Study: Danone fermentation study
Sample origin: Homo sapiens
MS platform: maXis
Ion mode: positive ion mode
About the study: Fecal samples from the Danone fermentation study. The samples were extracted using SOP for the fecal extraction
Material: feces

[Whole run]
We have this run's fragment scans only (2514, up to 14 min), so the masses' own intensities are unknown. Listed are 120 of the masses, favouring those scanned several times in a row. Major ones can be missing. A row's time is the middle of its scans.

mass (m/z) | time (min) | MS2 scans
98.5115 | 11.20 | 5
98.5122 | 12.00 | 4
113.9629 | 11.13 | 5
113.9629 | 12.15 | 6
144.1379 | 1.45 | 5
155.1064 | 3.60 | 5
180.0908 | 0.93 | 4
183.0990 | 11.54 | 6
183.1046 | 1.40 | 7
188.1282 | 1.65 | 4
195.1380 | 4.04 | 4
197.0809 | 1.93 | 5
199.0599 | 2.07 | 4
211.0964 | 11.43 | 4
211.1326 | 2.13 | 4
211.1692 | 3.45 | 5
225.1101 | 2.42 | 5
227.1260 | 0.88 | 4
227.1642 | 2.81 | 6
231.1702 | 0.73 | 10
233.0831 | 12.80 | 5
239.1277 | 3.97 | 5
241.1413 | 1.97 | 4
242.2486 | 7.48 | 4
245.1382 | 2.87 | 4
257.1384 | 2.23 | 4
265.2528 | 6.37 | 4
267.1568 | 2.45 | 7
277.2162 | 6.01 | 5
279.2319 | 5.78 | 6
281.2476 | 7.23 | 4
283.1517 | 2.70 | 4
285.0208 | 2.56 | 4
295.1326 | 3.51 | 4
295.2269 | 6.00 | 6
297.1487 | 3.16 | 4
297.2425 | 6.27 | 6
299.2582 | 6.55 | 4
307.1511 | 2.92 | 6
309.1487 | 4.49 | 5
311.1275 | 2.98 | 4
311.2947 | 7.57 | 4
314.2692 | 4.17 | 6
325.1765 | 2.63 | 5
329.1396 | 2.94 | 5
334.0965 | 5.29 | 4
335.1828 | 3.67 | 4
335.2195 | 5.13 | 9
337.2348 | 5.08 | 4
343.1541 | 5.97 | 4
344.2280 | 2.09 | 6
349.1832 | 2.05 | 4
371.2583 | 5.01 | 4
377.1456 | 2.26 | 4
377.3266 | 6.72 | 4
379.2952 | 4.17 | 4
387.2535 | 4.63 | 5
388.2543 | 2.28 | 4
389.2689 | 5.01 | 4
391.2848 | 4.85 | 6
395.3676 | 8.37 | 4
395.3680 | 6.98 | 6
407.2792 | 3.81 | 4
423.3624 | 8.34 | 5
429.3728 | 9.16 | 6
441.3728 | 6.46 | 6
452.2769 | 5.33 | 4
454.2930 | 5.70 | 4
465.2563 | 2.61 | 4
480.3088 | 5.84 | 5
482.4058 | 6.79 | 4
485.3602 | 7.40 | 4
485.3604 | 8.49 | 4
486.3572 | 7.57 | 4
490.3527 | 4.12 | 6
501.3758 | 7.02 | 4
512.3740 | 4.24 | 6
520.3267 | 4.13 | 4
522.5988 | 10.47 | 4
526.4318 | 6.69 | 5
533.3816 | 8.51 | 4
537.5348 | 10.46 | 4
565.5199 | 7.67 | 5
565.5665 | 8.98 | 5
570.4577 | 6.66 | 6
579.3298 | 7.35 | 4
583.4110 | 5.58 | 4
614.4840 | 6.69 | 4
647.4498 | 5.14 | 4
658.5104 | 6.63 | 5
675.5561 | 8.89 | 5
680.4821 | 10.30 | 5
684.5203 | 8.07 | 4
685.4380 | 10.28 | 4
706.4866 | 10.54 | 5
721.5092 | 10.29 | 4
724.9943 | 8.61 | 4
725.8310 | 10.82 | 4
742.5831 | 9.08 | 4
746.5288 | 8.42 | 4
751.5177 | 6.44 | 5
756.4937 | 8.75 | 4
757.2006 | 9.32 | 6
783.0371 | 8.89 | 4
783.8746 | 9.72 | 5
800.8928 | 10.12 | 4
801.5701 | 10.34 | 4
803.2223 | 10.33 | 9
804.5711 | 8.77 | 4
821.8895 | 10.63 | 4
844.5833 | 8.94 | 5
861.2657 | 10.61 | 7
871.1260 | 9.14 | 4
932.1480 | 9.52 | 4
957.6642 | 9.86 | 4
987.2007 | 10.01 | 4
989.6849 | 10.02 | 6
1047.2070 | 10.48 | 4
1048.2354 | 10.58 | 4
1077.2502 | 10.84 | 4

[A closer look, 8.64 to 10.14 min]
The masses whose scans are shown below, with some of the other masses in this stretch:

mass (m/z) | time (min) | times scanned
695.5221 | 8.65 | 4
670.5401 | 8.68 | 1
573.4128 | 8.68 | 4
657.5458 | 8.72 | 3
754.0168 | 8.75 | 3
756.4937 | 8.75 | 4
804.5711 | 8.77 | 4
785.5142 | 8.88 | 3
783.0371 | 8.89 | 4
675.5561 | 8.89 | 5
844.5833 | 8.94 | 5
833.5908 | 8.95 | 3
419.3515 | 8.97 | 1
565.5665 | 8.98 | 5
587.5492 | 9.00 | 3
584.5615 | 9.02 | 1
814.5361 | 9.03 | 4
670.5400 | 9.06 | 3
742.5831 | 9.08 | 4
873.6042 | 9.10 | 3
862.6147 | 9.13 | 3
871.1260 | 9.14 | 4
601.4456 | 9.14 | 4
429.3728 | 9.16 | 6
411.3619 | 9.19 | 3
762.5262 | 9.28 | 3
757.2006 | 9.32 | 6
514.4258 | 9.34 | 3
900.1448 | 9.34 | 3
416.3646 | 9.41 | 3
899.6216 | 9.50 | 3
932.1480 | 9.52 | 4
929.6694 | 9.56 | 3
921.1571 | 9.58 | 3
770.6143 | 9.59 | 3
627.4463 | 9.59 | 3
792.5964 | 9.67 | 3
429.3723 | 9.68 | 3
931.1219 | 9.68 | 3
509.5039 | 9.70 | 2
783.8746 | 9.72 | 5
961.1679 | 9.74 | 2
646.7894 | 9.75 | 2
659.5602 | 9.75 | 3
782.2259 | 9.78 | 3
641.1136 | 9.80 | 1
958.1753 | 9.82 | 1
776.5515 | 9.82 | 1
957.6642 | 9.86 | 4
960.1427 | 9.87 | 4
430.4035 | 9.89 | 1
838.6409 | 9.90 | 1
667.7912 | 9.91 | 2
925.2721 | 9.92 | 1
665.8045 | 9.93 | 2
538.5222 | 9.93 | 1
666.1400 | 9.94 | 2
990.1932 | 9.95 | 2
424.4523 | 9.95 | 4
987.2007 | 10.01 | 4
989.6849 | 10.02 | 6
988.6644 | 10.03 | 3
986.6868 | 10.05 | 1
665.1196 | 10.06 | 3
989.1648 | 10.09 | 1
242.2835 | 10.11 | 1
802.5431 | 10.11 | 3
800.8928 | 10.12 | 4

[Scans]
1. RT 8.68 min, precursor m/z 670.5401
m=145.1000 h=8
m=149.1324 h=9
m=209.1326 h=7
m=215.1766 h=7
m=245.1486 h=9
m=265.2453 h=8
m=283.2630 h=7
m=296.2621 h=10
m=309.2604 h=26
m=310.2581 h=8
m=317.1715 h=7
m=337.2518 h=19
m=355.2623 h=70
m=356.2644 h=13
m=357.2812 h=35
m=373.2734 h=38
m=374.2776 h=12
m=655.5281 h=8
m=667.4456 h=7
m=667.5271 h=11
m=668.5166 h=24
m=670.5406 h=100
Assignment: Ion formula probably C42H72NO5+.

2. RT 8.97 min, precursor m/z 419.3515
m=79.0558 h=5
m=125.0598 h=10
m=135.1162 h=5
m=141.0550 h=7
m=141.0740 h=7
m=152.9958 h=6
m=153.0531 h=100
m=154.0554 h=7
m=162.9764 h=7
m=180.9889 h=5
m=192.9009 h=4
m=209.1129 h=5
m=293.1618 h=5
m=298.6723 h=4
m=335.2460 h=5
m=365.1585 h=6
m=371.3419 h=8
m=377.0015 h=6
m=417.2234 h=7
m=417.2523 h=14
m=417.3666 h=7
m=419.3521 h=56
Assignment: C27H47O3+; most likely C27H46O3 as [M+H]+. No structure assigned. A better scan would help confirm this. (p = 0.85).
Structure candidates for C27H46O3 [M+H]+, most likely first:
CCCCCCCCCCCCCCCCCCCCC1=CC(=O)C=C(OC)C1=O (in silico), p=7%
COc1c(O)cc(O)cc1CCC(C)CCCC(C)CCCC(C)CCC=C(C)C, p=3%
other, p=90%
Annotated peaks:
125.0598 C7H9O2+
135.1162 C10H15+
141.0550 C7H9O3+
153.0531 C8H9O3+
419.3521 C27H47O3+ precursor

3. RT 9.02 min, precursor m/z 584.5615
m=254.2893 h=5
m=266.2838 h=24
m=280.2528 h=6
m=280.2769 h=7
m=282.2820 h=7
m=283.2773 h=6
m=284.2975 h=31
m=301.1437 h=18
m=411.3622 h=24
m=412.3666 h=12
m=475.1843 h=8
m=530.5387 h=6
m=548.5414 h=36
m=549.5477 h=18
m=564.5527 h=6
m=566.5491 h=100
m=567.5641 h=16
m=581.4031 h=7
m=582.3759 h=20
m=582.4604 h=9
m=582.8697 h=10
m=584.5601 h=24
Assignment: C36H74NO4+; most likely C36H73NO4 as [M+H]+. No structure assigned.

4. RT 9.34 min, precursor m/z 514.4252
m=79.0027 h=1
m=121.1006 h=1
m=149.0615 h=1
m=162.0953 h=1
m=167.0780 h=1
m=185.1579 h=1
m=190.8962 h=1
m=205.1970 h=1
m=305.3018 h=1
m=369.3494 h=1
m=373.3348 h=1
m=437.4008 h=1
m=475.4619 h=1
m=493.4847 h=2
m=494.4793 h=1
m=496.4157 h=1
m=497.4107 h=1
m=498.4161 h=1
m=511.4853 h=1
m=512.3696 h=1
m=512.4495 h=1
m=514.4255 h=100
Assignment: Ion formula probably C33H56NO3+.

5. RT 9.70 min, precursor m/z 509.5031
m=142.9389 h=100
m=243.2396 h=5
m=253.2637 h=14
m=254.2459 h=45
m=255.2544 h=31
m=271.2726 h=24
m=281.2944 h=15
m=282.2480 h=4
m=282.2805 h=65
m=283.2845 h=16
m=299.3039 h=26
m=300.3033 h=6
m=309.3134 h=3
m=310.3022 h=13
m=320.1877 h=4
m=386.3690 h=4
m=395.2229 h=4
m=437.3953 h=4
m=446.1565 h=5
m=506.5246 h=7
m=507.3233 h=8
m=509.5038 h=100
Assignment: The ion is C32H65N2O2+.

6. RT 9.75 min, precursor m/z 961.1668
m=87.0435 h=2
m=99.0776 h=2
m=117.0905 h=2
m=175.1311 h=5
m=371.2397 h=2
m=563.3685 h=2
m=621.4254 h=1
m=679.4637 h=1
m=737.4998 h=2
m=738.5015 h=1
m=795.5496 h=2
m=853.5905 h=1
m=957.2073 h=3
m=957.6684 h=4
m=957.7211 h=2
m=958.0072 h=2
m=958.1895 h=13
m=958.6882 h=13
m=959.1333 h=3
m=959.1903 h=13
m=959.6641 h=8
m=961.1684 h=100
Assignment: By mass alone: 117.0905 C6H13O2+, 87.0435 C4H7O2+.

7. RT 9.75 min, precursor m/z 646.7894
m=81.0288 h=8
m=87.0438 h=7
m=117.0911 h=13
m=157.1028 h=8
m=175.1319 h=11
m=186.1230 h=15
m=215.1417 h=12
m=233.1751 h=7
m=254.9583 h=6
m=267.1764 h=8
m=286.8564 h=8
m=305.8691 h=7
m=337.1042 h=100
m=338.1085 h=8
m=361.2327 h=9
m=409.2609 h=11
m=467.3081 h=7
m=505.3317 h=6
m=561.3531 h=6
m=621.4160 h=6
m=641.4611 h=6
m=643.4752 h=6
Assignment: By mass alone: 117.0911 C6H13O2+, 87.0438 C4H7O2+.

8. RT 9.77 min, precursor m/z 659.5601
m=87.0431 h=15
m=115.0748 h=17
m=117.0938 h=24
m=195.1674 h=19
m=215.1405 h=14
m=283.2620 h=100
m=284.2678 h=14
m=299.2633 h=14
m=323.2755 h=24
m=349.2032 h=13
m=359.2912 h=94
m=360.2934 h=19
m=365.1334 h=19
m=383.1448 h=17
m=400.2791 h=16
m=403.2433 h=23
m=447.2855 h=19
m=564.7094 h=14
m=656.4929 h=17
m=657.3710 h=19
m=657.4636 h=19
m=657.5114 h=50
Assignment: Ion formula probably C42H75O5+. Much of the strong signal is not assigned to this ion.

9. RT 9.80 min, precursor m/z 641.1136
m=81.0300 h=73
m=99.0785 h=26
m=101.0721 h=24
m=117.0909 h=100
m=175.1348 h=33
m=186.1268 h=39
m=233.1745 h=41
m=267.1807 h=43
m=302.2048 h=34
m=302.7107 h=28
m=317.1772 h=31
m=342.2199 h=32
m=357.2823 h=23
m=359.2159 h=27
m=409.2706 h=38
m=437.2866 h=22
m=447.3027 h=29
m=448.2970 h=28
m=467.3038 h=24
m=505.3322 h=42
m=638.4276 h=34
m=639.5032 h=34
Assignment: Ion formula probably C30H25O16+. A better scan would help confirm this. Much of the strong signal is not assigned to this ion.

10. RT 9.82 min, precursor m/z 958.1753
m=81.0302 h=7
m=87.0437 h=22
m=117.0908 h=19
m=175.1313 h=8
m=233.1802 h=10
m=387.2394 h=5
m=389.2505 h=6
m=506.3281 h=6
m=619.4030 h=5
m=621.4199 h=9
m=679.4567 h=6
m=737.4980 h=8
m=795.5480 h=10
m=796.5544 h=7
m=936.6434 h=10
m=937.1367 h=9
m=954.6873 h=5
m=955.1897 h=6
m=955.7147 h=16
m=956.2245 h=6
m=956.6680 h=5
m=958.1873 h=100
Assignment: By mass alone: 117.0908 C6H13O2+, 87.0437 C4H7O2+.

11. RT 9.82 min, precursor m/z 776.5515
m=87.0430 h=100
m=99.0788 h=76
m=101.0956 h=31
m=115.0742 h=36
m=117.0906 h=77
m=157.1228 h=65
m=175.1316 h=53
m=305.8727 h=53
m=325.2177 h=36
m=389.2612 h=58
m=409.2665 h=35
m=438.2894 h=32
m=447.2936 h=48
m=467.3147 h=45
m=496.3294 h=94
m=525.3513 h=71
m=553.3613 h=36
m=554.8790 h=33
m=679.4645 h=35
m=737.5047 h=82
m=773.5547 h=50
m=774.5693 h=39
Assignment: By mass alone: 117.0906 C6H13O2+, 101.0956 C6H13O+.

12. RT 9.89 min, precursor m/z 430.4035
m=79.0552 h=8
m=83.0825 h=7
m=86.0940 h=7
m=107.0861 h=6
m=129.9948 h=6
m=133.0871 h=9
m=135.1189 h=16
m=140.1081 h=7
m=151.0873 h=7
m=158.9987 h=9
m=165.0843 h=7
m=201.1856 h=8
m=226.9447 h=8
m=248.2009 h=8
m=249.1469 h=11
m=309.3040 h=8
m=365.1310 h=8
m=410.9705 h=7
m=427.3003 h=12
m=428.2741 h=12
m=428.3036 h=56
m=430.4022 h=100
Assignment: Ion formula probably C29H52NO+. A better scan would help confirm this.

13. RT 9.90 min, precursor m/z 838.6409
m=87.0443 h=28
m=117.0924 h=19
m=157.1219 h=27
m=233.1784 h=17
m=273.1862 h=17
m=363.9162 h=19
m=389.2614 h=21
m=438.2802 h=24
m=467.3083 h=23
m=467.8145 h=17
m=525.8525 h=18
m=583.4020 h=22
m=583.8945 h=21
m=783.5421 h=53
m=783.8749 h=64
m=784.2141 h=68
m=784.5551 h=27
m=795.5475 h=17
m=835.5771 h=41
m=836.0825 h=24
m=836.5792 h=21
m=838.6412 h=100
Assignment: By mass alone: 157.1219 C9H17O2+, 87.0443 C4H7O2+.

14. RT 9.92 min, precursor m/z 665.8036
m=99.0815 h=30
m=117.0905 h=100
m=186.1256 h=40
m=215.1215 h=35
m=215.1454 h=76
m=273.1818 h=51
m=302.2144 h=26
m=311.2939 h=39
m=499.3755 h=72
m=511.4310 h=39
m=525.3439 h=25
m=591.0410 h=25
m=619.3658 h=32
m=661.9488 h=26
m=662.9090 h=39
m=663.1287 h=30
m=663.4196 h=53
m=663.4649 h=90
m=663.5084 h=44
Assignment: Reads as inorganic or metal-containing ion. A better scan would help confirm this. (p = 0.70)

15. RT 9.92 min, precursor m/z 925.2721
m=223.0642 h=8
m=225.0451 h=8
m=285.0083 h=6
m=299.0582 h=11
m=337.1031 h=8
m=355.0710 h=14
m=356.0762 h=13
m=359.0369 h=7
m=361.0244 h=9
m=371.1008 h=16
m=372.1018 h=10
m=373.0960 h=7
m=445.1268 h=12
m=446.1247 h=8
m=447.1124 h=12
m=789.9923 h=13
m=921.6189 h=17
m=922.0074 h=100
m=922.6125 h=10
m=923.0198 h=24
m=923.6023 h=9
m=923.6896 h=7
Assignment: Reads as siloxane background ion. A better scan would help confirm this. (p = 0.93)

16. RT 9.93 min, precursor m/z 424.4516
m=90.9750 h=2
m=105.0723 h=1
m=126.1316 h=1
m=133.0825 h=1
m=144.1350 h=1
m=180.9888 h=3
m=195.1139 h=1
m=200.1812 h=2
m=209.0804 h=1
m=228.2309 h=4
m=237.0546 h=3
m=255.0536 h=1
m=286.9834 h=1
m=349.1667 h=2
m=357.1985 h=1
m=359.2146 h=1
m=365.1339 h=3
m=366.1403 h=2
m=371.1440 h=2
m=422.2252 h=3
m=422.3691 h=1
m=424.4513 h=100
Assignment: Ion formula probably C28H58NO+.

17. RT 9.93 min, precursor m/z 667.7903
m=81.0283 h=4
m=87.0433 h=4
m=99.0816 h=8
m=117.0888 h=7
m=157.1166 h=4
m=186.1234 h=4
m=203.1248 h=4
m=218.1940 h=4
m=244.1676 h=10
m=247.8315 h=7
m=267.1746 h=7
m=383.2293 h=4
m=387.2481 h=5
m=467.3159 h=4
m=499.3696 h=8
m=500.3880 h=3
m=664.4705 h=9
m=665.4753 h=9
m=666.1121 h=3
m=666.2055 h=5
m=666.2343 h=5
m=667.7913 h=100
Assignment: Reads as inorganic or metal-containing ion. A better scan would help confirm this. (p = 0.78)

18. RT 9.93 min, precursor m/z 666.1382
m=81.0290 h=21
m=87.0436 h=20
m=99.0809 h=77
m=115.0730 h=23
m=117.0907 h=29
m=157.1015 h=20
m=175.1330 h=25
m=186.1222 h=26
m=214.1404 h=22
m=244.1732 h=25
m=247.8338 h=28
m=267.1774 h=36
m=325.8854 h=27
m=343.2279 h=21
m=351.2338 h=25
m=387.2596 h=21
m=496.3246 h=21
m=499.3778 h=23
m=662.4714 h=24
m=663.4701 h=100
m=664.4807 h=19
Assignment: Reads as inorganic or metal-containing ion. A better scan would help confirm this. (p = 0.73)

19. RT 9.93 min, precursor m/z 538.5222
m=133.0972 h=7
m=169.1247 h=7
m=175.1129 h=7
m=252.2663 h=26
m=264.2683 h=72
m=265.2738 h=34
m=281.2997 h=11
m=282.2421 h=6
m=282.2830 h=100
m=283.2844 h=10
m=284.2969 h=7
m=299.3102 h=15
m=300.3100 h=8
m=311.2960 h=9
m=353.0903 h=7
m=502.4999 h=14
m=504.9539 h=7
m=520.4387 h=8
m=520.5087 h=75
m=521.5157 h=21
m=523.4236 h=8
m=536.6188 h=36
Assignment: Losses from the precursor: H2O to 520.5087, 2 H2O to 502.4999.

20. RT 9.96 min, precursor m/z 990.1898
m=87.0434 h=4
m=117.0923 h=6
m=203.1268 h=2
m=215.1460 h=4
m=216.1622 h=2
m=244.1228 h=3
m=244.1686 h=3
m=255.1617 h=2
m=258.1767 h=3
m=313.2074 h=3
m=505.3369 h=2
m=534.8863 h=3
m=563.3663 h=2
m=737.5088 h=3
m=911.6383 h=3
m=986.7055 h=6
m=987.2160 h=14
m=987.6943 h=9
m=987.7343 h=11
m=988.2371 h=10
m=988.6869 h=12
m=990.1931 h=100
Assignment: By mass alone: 87.0434 C4H7O2+.

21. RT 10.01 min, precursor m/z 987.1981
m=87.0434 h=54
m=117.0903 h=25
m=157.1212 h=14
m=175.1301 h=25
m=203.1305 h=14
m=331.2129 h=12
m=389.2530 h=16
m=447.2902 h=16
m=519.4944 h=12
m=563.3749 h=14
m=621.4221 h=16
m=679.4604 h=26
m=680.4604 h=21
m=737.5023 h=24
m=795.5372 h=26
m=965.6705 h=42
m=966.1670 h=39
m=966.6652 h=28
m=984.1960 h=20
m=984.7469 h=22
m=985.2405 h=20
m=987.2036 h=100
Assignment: By mass alone: 117.0903 C6H13O2+, 87.0434 C4H7O2+.

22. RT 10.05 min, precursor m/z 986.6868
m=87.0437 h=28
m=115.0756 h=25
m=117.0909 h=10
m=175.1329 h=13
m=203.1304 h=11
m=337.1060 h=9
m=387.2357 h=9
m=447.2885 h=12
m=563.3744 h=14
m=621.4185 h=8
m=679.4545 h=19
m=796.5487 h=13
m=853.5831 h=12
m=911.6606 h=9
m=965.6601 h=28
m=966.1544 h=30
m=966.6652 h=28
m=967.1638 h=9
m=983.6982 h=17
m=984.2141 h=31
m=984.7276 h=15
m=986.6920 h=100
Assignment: By mass alone: 117.0909 C6H13O2+, 87.0437 C4H7O2+.

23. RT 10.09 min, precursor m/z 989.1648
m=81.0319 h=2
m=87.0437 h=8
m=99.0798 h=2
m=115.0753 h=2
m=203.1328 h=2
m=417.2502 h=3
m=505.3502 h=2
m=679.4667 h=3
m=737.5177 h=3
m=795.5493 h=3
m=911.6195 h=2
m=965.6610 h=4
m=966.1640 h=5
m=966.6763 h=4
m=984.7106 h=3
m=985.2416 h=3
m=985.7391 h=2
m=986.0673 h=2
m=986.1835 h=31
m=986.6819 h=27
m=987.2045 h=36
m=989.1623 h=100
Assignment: By mass alone: 99.0798 C6H11O+, 87.0437 C4H7O2+.

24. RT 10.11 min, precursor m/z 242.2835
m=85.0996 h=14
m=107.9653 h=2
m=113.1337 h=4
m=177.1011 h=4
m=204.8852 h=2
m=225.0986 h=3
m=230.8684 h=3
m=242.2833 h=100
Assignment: Ion formula probably C16H36N+. A better scan would help confirm this.

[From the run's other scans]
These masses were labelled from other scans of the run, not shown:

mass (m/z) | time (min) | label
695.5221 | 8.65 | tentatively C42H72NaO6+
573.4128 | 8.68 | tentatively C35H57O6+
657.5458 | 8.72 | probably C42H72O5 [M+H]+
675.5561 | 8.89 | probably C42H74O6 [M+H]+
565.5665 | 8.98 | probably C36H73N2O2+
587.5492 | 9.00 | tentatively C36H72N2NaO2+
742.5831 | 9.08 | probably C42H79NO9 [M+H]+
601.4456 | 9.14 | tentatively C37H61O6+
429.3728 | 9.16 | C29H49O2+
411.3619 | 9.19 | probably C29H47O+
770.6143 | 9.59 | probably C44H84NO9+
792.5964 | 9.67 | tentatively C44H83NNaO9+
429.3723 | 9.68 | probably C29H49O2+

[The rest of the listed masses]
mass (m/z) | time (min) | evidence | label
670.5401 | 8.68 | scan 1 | tentatively C42H72NO5+
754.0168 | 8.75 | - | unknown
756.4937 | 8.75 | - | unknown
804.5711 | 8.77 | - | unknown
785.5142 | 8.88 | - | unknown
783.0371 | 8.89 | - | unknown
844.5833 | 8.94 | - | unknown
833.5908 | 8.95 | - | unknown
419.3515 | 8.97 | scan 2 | probably C27H46O3 [M+H]+
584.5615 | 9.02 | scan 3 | probably C36H73NO4 [M+H]+
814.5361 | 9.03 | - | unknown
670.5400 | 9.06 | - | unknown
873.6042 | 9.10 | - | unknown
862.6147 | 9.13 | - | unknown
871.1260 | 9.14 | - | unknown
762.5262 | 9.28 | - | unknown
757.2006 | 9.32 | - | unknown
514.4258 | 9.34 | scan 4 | tentatively C33H56NO3+
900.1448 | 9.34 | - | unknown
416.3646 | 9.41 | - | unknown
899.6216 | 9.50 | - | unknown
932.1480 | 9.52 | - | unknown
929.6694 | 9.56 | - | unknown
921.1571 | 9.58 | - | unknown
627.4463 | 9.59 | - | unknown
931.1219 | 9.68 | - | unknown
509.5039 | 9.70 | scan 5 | probably C32H65N2O2+
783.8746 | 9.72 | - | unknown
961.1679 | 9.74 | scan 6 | unknown
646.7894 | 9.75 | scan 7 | unknown
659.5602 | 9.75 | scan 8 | tentatively C42H75O5+ (the spectrum may be mixed)
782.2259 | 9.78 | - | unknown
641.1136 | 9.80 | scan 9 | tentatively C30H25O16+ (the spectrum may be mixed)
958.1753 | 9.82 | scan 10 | unknown
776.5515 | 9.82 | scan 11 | unknown
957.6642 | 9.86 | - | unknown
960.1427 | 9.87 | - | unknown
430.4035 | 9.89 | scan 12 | tentatively C29H52NO+
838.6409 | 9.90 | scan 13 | unknown
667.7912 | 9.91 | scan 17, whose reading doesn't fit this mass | unknown
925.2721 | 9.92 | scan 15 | probably a siloxane background ion
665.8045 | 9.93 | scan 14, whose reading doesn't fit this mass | unknown
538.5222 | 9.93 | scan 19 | unknown
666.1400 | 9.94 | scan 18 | probably an inorganic or metal-containing ion
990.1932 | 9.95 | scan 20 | unknown
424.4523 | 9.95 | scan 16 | tentatively C28H58NO+
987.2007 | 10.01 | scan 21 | unknown
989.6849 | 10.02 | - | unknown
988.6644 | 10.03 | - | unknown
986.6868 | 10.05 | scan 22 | unknown
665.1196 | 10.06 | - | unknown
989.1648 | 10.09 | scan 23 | unknown
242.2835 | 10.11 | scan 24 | tentatively C16H36N+
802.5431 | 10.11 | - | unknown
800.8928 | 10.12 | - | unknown